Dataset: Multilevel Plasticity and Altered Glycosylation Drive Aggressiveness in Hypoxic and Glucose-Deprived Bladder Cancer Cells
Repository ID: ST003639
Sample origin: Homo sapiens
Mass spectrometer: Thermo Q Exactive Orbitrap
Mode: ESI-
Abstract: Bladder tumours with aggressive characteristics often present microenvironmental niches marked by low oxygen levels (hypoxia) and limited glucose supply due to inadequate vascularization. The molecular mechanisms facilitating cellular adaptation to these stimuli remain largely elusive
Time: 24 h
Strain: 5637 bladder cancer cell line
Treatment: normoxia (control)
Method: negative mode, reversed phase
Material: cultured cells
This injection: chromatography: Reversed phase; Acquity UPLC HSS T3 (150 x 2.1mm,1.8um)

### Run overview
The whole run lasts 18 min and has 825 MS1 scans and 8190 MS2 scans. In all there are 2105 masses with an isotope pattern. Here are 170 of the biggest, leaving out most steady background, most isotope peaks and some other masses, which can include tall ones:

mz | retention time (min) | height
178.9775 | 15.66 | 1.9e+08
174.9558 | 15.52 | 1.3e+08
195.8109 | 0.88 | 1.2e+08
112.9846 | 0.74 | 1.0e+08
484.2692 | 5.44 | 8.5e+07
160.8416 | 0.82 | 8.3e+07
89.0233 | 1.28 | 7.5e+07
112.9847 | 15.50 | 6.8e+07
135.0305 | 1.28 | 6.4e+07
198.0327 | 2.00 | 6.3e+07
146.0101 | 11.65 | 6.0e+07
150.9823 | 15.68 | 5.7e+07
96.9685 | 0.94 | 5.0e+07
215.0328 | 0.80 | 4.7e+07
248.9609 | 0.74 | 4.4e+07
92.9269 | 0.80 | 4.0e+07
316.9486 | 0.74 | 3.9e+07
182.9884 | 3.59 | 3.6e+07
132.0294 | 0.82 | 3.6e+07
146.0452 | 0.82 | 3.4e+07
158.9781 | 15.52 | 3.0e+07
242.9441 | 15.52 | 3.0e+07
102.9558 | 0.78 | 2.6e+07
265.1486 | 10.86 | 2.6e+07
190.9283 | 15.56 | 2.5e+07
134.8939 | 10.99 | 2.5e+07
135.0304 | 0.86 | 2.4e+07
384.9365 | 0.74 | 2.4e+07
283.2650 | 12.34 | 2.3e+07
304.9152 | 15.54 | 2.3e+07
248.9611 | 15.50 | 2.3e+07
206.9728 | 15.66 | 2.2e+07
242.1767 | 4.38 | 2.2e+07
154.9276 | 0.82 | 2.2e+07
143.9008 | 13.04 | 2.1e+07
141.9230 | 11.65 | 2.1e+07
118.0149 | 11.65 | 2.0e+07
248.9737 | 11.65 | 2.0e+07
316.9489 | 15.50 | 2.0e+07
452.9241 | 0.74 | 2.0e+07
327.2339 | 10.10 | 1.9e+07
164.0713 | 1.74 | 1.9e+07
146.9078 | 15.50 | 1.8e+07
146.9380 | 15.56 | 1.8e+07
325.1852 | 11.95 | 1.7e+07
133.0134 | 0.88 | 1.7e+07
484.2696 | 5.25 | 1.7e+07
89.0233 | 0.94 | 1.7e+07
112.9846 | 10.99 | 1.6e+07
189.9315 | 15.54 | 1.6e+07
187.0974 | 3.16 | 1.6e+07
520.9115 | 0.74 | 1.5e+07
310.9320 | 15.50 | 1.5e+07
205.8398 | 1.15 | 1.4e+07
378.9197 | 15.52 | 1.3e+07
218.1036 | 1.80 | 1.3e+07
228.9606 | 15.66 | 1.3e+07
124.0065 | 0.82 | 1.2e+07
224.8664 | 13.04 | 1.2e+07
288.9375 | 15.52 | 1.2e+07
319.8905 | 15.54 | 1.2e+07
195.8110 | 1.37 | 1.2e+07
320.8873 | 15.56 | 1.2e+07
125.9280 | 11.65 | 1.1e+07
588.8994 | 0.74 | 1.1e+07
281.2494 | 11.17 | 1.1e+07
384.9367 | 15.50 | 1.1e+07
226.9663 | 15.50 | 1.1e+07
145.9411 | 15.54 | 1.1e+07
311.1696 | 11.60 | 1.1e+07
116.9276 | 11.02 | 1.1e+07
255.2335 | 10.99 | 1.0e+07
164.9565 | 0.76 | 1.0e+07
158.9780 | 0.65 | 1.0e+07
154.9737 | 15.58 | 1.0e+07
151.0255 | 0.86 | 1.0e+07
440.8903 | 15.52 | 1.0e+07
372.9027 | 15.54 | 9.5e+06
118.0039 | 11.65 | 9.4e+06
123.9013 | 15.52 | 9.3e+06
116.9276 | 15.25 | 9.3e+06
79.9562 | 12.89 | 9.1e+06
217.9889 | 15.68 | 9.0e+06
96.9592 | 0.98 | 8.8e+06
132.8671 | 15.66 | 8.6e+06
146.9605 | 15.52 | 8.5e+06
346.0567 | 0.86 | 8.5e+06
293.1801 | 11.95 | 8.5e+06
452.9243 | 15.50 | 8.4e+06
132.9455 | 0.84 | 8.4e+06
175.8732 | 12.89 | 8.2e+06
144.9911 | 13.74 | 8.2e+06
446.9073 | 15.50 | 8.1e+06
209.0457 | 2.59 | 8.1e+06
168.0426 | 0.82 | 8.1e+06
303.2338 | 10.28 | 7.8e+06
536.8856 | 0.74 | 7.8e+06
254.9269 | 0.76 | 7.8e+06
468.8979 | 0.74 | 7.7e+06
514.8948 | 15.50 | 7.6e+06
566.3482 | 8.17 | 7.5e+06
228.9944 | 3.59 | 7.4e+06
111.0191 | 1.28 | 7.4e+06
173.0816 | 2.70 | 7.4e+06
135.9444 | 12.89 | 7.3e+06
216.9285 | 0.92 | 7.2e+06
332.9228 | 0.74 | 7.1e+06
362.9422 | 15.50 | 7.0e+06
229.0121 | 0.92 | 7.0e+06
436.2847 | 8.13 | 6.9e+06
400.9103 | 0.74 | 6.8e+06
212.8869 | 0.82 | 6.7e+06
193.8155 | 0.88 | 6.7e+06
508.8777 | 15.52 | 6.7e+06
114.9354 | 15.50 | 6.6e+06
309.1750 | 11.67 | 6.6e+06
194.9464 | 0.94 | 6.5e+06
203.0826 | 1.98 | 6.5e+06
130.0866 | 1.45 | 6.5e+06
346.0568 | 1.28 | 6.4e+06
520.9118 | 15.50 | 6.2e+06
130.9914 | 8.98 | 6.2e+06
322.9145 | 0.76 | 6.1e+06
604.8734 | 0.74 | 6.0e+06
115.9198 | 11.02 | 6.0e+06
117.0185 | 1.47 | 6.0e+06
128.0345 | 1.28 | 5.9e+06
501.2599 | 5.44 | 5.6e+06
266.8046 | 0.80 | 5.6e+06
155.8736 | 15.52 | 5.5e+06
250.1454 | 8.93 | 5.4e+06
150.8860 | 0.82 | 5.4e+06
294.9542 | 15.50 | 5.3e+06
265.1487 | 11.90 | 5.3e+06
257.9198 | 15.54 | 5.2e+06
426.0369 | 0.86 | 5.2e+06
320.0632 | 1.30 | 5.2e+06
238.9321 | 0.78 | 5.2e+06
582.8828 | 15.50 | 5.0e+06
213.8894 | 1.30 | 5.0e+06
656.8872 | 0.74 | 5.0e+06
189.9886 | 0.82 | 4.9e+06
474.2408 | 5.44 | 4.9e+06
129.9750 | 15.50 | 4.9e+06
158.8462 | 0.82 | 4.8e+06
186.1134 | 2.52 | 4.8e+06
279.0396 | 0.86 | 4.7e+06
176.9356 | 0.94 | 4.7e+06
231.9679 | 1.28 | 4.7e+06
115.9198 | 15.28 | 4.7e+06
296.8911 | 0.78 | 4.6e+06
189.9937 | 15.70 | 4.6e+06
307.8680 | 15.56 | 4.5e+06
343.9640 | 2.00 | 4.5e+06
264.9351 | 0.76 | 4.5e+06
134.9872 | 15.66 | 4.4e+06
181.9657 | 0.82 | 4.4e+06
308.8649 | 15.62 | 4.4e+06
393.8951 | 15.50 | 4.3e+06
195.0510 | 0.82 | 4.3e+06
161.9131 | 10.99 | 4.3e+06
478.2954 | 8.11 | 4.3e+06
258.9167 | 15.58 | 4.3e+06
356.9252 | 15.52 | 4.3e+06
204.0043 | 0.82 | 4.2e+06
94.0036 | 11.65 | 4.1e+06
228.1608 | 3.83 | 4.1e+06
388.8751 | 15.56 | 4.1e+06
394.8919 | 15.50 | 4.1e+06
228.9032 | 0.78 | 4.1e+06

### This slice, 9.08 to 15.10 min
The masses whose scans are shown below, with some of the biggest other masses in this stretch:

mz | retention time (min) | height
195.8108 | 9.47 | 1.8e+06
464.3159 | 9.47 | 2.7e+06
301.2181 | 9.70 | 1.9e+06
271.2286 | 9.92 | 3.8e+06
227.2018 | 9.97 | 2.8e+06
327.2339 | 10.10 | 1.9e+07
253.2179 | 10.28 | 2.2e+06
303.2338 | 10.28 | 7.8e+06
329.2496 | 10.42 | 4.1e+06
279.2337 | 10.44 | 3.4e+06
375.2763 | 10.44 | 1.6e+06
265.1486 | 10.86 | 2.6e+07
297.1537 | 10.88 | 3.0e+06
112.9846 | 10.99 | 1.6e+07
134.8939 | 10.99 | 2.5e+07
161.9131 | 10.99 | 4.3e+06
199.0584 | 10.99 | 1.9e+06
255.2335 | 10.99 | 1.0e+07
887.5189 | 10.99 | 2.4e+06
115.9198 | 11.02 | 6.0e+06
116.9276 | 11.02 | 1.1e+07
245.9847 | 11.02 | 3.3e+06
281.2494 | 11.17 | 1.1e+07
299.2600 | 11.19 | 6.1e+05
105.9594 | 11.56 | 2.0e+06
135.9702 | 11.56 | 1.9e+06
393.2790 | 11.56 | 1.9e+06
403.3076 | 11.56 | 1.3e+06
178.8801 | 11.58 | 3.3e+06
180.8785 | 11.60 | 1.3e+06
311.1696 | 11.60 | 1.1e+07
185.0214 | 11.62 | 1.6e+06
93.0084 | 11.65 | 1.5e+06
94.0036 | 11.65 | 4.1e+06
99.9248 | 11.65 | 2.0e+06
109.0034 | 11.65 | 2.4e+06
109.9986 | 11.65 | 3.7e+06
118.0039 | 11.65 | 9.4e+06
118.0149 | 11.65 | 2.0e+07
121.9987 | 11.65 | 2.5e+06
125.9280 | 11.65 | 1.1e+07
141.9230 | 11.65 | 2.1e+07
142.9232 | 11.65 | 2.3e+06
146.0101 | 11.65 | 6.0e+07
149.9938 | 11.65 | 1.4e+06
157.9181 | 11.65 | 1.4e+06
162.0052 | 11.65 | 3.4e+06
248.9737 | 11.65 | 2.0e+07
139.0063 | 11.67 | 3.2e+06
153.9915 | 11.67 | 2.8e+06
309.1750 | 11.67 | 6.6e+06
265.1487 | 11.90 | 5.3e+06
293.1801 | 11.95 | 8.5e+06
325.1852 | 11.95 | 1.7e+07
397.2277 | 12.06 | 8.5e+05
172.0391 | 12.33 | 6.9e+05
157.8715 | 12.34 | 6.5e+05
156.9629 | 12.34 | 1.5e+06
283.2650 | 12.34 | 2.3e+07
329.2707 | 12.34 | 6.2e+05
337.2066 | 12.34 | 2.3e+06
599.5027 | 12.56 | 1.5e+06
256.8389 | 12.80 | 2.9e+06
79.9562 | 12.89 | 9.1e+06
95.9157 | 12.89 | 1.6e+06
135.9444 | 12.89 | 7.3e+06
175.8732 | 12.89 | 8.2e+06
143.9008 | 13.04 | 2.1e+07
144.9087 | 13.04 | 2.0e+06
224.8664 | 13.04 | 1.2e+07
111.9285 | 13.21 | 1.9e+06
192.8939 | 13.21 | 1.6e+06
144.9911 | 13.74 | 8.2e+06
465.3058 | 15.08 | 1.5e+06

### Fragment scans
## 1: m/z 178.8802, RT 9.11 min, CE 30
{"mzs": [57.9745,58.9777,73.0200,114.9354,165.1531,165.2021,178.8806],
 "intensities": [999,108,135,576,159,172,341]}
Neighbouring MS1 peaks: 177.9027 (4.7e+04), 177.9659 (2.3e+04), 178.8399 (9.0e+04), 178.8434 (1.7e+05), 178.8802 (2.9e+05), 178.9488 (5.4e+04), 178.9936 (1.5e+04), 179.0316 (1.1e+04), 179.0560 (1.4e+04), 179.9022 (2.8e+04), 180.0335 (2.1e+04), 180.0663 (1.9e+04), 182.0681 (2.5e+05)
Likely inorganic or metal-containing ion. A better scan would help confirm this. (p = 0.78) The spectrum may be mixed.

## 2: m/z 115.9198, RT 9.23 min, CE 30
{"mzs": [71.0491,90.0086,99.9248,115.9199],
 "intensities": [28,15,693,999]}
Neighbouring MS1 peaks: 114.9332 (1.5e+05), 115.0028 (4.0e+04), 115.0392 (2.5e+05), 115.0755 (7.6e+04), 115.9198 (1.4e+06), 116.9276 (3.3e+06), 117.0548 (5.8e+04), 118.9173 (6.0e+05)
Likely inorganic or metal-containing ion. (p = 0.80)

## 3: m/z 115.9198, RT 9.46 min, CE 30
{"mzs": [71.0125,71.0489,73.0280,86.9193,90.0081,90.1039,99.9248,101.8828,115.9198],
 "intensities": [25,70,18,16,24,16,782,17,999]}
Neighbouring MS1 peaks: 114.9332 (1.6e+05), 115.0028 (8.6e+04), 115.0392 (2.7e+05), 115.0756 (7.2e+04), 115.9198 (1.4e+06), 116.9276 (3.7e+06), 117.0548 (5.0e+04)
Likely inorganic or metal-containing ion. (p = 0.80)

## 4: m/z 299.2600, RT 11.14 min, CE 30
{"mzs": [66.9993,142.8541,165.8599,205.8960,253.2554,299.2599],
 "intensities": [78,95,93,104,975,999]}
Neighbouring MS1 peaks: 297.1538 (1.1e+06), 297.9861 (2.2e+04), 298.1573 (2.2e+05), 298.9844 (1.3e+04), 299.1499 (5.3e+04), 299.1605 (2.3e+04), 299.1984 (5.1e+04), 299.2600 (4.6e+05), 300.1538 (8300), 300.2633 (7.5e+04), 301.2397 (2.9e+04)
The ion is C18H35O3-. (p = 0.92). Likely class: Fatty Acyls.
Fragment ions: 253.2554: C17H33O- (CH2O2 lost); 299.2599: precursor

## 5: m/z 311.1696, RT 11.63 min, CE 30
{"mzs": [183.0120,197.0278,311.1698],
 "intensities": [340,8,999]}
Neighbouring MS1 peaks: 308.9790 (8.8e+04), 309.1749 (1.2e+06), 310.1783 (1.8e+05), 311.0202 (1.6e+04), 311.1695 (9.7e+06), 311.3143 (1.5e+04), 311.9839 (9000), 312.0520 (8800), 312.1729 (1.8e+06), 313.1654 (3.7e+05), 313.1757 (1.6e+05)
C17H27O3S-; most likely C17H28O3S as [M-H]-. No structure assigned. (p = 0.97).
Fragment ions: 183.0120: C8H7O3S-; 311.1698: precursor
Ranked candidates for C17H28O3S [M-H]-: 4-undecan-3-ylbenzenesulfonic acid, CCCCCCCCC(CC)c1ccc(S(=O)(=O)O)cc1 0.13; 4-undecan-6-ylbenzenesulfonic acid, CCCCCC(CCCCC)c1ccc(S(=O)(=O)O)cc1 0.11; C11-LAS, CCCCCCC(CCCC)c1ccc(S(=O)(=O)O)cc1 0.07; 4-undecan-2-ylbenzenesulfonic acid, CCCCCCCCCC(C)c1ccc(S(=O)(=O)O)cc1 0.07; not listed 0.62

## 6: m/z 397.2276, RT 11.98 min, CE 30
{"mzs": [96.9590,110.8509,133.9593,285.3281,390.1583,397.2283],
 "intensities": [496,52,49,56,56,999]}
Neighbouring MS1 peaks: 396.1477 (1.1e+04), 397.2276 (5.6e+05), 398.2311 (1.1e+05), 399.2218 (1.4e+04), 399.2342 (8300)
Tentative composition C18H37O7S-. A better scan would help confirm this.

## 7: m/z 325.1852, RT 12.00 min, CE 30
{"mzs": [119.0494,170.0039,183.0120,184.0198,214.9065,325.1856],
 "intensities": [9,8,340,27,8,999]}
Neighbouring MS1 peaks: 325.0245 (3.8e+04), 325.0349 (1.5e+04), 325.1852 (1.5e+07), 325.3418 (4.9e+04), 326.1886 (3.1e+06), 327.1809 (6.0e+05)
C18H29O3S-; most likely C18H30O3S as [M-H]-. No structure assigned. (p = 0.99).
Fragment ions: 183.0120: C8H7O3S-; 325.1856: precursor
Ranked candidates for C18H30O3S [M-H]-: 4-dodecan-3-ylbenzenesulfonic acid, CCCCCCCCCC(CC)c1ccc(S(=O)(=O)O)cc1 0.17; 4-dodecan-6-ylbenzenesulfonic acid, CCCCCCC(CCCCC)c1ccc(S(=O)(=O)O)cc1 0.12; 4-dodecan-2-ylbenzenesulfonic acid, CCCCCCCCCCC(C)c1ccc(S(=O)(=O)O)cc1 0.06; Dodecylbenzenesulfonic acid, CCCCCCCCCCCCc1ccc(S(=O)(=O)O)cc1 0.05; not listed 0.60

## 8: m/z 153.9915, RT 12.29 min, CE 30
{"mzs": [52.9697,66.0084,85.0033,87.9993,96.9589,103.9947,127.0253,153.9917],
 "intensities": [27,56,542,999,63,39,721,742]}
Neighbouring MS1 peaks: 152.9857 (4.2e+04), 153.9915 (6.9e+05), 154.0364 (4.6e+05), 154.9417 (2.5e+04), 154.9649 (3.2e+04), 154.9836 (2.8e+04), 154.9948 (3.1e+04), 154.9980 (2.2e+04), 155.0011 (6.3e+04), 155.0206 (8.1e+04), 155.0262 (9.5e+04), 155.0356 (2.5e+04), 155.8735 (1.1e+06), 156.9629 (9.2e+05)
Tentative composition C3H5ClNO4-. Another ion of the same compound would help confirm this. Some main peaks are unassigned, so the spectrum may be mixed.

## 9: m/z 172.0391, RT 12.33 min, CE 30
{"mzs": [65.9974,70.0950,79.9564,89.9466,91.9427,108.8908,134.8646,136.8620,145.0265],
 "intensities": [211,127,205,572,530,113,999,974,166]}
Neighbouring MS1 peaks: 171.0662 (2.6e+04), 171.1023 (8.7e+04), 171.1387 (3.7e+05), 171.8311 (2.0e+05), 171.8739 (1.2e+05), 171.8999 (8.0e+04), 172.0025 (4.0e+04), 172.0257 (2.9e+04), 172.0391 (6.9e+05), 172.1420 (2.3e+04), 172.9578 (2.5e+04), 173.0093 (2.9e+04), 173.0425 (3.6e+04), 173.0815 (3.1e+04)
Likely inorganic or metal-containing ion. (p = 0.80)

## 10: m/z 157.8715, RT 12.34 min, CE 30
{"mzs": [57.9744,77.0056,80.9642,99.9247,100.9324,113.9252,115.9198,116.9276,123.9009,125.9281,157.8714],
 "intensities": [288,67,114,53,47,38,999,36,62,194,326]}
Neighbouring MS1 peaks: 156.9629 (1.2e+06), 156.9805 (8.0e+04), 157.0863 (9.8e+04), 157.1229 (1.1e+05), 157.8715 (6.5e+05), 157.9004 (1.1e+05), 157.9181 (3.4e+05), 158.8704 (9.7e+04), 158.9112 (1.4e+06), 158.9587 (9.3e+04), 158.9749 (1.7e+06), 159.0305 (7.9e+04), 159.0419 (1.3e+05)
Likely inorganic or metal-containing ion. (p = 0.80) The spectrum may be mixed.

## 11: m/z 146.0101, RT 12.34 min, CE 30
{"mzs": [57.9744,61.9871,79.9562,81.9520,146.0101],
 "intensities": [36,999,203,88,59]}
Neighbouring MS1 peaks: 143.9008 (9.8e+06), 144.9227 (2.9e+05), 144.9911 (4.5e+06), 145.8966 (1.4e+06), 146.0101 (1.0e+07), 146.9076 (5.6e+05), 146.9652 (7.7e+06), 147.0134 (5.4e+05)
Likely inorganic or metal-containing ion. (p = 0.80)

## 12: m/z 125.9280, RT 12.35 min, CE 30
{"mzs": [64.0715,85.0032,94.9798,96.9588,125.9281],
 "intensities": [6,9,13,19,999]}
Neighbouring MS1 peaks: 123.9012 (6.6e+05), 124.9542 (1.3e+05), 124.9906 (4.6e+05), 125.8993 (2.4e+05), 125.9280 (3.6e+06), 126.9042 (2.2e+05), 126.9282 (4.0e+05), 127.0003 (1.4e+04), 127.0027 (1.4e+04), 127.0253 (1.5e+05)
Likely inorganic or metal-containing ion. A better scan would help confirm this. (p = 0.78)

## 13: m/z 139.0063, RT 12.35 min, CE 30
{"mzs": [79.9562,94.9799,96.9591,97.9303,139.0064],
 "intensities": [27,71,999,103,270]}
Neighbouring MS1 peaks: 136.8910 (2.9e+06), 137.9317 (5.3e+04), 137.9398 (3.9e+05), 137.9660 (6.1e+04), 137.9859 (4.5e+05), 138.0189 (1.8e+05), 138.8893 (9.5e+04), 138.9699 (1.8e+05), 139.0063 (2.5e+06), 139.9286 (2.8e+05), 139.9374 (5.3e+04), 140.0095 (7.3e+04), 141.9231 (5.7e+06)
C3H7O4S-; most likely C3H8O4S as [M-H]-. No structure assigned.

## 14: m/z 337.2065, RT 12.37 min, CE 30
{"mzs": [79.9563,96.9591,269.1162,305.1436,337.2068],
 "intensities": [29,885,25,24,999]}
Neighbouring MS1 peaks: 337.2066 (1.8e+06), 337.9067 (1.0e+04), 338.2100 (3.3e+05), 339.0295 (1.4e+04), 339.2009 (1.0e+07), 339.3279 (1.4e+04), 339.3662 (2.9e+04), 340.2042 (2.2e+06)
The ion is C16H33O5S-. A better scan would help confirm this.

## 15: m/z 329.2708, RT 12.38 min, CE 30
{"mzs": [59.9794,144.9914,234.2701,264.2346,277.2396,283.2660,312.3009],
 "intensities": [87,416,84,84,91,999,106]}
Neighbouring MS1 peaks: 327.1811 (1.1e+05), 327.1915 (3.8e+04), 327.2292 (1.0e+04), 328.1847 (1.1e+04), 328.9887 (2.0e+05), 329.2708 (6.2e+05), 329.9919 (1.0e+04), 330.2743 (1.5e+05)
Tentative composition C19H37O4-. (p = 0.71).
Fragment ions: 277.2396: C15H33O4- (C4H4 lost); 283.2660: C18H35O2- (CH2O2 lost)

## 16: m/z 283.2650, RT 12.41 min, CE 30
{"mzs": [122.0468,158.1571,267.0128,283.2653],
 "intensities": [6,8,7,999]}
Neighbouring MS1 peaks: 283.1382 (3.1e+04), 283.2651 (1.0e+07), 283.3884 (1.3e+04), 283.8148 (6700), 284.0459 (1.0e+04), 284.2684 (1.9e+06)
Tentative composition C18H35O2-.

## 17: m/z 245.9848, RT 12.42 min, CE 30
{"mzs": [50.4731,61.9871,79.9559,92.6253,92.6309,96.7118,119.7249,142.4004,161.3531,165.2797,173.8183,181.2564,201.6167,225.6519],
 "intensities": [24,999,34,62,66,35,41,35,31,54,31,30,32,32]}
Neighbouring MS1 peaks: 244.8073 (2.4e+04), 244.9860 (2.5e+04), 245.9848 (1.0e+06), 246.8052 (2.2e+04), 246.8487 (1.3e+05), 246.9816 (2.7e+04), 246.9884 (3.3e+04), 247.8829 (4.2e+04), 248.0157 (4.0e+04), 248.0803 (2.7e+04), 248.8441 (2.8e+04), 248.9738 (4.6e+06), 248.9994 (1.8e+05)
Likely inorganic or metal-containing ion. A better scan would help confirm this. (p = 0.78)

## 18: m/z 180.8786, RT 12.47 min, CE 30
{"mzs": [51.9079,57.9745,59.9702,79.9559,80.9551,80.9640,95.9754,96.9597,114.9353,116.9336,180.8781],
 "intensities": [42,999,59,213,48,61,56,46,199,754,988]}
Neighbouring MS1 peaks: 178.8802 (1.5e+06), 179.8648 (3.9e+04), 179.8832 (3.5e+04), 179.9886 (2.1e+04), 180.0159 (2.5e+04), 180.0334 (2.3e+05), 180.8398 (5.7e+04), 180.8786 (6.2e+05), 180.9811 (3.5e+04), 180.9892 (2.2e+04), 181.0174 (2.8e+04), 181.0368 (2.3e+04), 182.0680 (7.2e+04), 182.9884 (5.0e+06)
Likely inorganic or metal-containing ion. (p = 0.80)

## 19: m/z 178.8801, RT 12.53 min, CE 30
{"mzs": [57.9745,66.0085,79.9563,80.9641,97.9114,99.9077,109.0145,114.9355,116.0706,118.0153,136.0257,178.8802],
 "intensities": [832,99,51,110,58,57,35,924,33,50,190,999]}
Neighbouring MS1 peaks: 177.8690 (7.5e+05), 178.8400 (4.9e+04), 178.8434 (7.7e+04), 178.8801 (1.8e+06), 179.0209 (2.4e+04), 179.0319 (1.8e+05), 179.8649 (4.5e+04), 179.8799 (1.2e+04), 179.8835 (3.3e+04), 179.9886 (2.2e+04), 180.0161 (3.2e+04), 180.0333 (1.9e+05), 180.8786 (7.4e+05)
Likely inorganic or metal-containing ion. (p = 0.80)

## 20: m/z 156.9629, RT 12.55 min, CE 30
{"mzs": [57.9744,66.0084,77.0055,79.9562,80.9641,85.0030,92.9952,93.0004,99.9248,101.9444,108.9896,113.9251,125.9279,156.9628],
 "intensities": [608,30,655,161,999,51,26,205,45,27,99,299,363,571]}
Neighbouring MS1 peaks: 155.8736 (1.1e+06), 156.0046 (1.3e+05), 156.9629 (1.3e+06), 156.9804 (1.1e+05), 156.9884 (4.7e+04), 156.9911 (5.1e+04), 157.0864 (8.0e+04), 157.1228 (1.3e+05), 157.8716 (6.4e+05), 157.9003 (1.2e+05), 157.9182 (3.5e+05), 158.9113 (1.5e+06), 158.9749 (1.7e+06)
Likely inorganic or metal-containing ion. (p = 0.80)

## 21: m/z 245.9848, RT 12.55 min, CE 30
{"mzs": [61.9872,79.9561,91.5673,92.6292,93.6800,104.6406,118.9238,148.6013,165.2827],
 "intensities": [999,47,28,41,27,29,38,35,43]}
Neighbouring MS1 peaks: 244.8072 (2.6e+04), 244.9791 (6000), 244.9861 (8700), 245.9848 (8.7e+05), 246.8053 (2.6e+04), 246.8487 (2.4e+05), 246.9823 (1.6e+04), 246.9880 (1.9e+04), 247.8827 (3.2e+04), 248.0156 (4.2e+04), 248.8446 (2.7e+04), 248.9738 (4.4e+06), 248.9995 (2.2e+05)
Likely inorganic or metal-containing ion. (p = 0.80)

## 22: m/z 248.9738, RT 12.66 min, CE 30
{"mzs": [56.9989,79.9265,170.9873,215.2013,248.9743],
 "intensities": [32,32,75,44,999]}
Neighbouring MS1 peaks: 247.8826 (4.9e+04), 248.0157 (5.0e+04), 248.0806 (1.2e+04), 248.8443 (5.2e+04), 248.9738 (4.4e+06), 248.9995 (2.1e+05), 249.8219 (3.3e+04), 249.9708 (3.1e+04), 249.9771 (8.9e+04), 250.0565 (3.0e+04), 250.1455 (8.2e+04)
Likely inorganic or metal-containing ion. A better scan would help confirm this. (p = 0.78)

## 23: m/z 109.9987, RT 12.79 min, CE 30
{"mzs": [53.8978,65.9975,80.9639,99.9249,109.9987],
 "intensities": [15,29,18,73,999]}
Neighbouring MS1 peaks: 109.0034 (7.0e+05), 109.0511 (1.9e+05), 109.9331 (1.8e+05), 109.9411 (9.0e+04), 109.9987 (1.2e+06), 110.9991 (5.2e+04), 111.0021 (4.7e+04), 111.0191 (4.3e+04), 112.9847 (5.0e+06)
Likely inorganic or metal-containing ion. (p = 0.65)

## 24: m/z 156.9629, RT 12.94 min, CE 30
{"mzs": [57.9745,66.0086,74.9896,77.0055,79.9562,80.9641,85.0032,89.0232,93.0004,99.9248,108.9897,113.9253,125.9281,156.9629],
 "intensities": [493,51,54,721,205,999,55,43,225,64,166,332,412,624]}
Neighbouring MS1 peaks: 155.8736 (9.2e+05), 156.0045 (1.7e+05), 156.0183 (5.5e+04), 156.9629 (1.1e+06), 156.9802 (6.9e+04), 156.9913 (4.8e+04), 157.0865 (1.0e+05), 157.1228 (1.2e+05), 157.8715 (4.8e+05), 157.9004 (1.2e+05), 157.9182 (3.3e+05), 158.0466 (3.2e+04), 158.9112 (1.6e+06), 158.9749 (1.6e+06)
Likely inorganic or metal-containing ion. (p = 0.80)

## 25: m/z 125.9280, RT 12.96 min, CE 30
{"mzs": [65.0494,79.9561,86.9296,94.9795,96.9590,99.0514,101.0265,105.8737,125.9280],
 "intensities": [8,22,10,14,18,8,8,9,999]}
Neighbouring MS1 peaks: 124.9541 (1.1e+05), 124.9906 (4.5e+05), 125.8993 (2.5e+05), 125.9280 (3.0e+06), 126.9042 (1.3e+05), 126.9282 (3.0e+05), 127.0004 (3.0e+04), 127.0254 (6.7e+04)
Likely inorganic or metal-containing ion. (p = 0.80)

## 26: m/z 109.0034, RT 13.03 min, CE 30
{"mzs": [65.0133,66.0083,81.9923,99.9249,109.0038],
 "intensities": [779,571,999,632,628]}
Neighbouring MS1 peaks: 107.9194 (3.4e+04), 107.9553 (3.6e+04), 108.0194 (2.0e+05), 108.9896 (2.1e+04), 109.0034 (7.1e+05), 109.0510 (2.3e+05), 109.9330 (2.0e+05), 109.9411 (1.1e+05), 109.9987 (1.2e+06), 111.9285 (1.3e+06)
Likely inorganic or metal-containing ion. A better scan would help confirm this. (p = 0.78)

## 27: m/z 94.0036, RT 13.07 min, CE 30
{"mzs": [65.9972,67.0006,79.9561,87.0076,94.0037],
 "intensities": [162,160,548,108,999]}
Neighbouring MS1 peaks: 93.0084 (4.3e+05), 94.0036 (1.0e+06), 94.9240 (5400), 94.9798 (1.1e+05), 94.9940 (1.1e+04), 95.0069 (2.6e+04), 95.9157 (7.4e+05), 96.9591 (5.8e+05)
Likely inorganic or metal-containing ion. A better scan would help confirm this. (p = 0.76)

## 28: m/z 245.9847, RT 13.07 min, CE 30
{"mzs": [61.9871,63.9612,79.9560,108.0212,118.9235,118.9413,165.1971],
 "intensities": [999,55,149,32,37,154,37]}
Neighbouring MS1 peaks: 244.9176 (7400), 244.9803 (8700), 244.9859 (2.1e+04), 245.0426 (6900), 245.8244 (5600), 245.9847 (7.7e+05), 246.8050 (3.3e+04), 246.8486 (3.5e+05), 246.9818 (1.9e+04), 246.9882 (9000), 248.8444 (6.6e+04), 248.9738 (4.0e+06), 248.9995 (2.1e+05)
Likely inorganic or metal-containing ion. (p = 0.80)

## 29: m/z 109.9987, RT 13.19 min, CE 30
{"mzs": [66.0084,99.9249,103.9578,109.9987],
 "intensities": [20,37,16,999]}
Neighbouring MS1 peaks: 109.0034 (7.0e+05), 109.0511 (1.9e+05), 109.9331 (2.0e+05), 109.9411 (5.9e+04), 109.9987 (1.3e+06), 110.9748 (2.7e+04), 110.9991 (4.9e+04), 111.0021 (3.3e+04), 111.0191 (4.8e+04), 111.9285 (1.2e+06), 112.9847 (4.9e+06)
Likely inorganic or metal-containing ion. A better scan would help confirm this. (p = 0.78)

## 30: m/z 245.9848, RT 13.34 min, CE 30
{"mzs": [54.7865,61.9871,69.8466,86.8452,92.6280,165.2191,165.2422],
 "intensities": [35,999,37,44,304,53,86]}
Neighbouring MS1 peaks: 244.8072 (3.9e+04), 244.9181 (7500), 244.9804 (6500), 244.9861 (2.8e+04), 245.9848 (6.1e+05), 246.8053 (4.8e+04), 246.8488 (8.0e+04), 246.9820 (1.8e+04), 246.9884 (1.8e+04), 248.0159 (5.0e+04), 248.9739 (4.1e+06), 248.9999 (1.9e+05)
Likely inorganic or metal-containing ion. A better scan would help confirm this. (p = 0.78)

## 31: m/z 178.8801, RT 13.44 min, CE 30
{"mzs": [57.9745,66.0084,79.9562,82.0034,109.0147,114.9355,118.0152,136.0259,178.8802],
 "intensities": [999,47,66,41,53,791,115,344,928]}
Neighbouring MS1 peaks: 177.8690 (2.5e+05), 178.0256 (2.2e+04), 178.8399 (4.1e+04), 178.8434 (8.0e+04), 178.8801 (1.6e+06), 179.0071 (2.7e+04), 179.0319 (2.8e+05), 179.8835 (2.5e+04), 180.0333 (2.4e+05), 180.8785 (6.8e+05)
Likely inorganic or metal-containing ion. (p = 0.80)

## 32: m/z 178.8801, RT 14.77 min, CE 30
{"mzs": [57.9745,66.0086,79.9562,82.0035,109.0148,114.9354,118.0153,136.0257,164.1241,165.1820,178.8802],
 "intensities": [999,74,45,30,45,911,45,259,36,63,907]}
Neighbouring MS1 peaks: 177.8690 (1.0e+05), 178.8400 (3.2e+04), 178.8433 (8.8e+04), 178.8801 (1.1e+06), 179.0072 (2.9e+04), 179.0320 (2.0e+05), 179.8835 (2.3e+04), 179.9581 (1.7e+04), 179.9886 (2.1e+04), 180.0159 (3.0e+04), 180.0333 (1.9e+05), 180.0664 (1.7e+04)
Likely inorganic or metal-containing ion. (p = 0.80)

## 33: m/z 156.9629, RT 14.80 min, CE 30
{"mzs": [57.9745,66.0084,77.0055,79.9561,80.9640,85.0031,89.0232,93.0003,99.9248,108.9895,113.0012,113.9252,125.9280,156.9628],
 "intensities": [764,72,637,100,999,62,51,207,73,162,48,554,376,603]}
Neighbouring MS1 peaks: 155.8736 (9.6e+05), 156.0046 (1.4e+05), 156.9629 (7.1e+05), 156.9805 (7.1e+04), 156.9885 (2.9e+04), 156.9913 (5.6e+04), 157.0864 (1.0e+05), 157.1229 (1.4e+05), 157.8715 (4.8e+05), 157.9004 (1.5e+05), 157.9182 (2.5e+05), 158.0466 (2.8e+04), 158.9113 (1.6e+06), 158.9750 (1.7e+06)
Likely inorganic or metal-containing ion. (p = 0.80)

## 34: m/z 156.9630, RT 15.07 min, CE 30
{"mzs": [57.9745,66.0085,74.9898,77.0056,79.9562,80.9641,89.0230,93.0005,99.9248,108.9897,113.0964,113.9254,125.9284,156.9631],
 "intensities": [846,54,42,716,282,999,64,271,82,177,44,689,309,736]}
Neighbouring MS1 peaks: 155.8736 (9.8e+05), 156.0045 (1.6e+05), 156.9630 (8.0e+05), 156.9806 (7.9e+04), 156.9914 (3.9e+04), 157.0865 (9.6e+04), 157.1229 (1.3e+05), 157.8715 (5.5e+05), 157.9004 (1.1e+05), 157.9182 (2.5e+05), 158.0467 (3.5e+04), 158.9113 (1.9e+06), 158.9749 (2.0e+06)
Likely inorganic or metal-containing ion. (p = 0.80)

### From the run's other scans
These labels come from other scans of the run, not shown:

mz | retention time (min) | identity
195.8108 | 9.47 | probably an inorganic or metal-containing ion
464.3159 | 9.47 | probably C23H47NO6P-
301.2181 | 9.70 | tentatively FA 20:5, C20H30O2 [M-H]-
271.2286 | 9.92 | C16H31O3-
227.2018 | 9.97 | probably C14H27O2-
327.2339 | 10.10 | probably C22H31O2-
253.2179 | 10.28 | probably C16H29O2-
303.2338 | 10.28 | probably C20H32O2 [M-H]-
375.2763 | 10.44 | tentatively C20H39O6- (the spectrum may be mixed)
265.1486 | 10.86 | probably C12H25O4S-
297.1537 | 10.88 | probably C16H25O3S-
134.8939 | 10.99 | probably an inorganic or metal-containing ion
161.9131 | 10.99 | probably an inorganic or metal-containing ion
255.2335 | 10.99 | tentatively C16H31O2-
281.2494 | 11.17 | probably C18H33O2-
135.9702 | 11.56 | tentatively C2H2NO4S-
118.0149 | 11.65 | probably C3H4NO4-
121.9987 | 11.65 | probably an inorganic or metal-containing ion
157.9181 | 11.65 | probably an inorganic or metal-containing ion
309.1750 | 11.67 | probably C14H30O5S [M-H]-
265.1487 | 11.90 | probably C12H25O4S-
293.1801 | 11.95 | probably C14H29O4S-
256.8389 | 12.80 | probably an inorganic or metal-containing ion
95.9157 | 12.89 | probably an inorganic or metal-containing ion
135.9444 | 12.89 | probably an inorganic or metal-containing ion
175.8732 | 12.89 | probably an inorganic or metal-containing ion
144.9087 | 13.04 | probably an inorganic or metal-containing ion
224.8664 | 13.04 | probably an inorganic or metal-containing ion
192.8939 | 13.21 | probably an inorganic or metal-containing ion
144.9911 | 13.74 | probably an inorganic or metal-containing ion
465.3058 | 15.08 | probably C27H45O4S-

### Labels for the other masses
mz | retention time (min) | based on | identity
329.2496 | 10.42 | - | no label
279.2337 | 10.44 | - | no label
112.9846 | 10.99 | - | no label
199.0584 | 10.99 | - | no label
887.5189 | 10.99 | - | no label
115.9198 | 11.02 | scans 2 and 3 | probably an inorganic or metal-containing ion
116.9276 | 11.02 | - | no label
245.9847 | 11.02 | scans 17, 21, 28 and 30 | probably an inorganic or metal-containing ion
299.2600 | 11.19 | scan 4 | C18H35O3-
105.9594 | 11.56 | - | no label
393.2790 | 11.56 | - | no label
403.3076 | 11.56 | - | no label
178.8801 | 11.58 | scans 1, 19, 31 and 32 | probably an inorganic or metal-containing ion
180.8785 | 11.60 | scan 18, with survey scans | probably an isotope peak of 178.8801
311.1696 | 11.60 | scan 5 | probably C17H28O3S [M-H]-
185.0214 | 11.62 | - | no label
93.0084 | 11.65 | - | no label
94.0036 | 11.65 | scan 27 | probably an inorganic or metal-containing ion
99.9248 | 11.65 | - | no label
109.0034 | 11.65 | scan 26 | probably an inorganic or metal-containing ion
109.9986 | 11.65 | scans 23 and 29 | probably an inorganic or metal-containing ion
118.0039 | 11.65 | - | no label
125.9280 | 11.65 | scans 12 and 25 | probably an inorganic or metal-containing ion
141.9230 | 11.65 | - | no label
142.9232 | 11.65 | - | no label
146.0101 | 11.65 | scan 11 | probably an inorganic or metal-containing ion
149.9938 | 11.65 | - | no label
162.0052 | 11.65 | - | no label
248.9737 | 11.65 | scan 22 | probably an inorganic or metal-containing ion
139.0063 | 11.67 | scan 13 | probably C3H8O4S [M-H]-
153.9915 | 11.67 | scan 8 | tentatively C3H5ClNO4- (the spectrum may be mixed)
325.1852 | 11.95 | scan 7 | probably C18H30O3S [M-H]-
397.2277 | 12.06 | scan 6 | tentatively C18H37O7S-
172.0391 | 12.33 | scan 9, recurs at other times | probably an inorganic or metal-containing ion (perhaps background, or a peak's tail)
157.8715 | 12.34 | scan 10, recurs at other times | probably an inorganic or metal-containing ion (perhaps background, or a peak's tail)
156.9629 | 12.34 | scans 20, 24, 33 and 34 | probably an inorganic or metal-containing ion
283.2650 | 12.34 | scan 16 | tentatively C18H35O2-
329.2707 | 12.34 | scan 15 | tentatively C19H37O4-
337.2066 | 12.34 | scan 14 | probably C16H33O5S-
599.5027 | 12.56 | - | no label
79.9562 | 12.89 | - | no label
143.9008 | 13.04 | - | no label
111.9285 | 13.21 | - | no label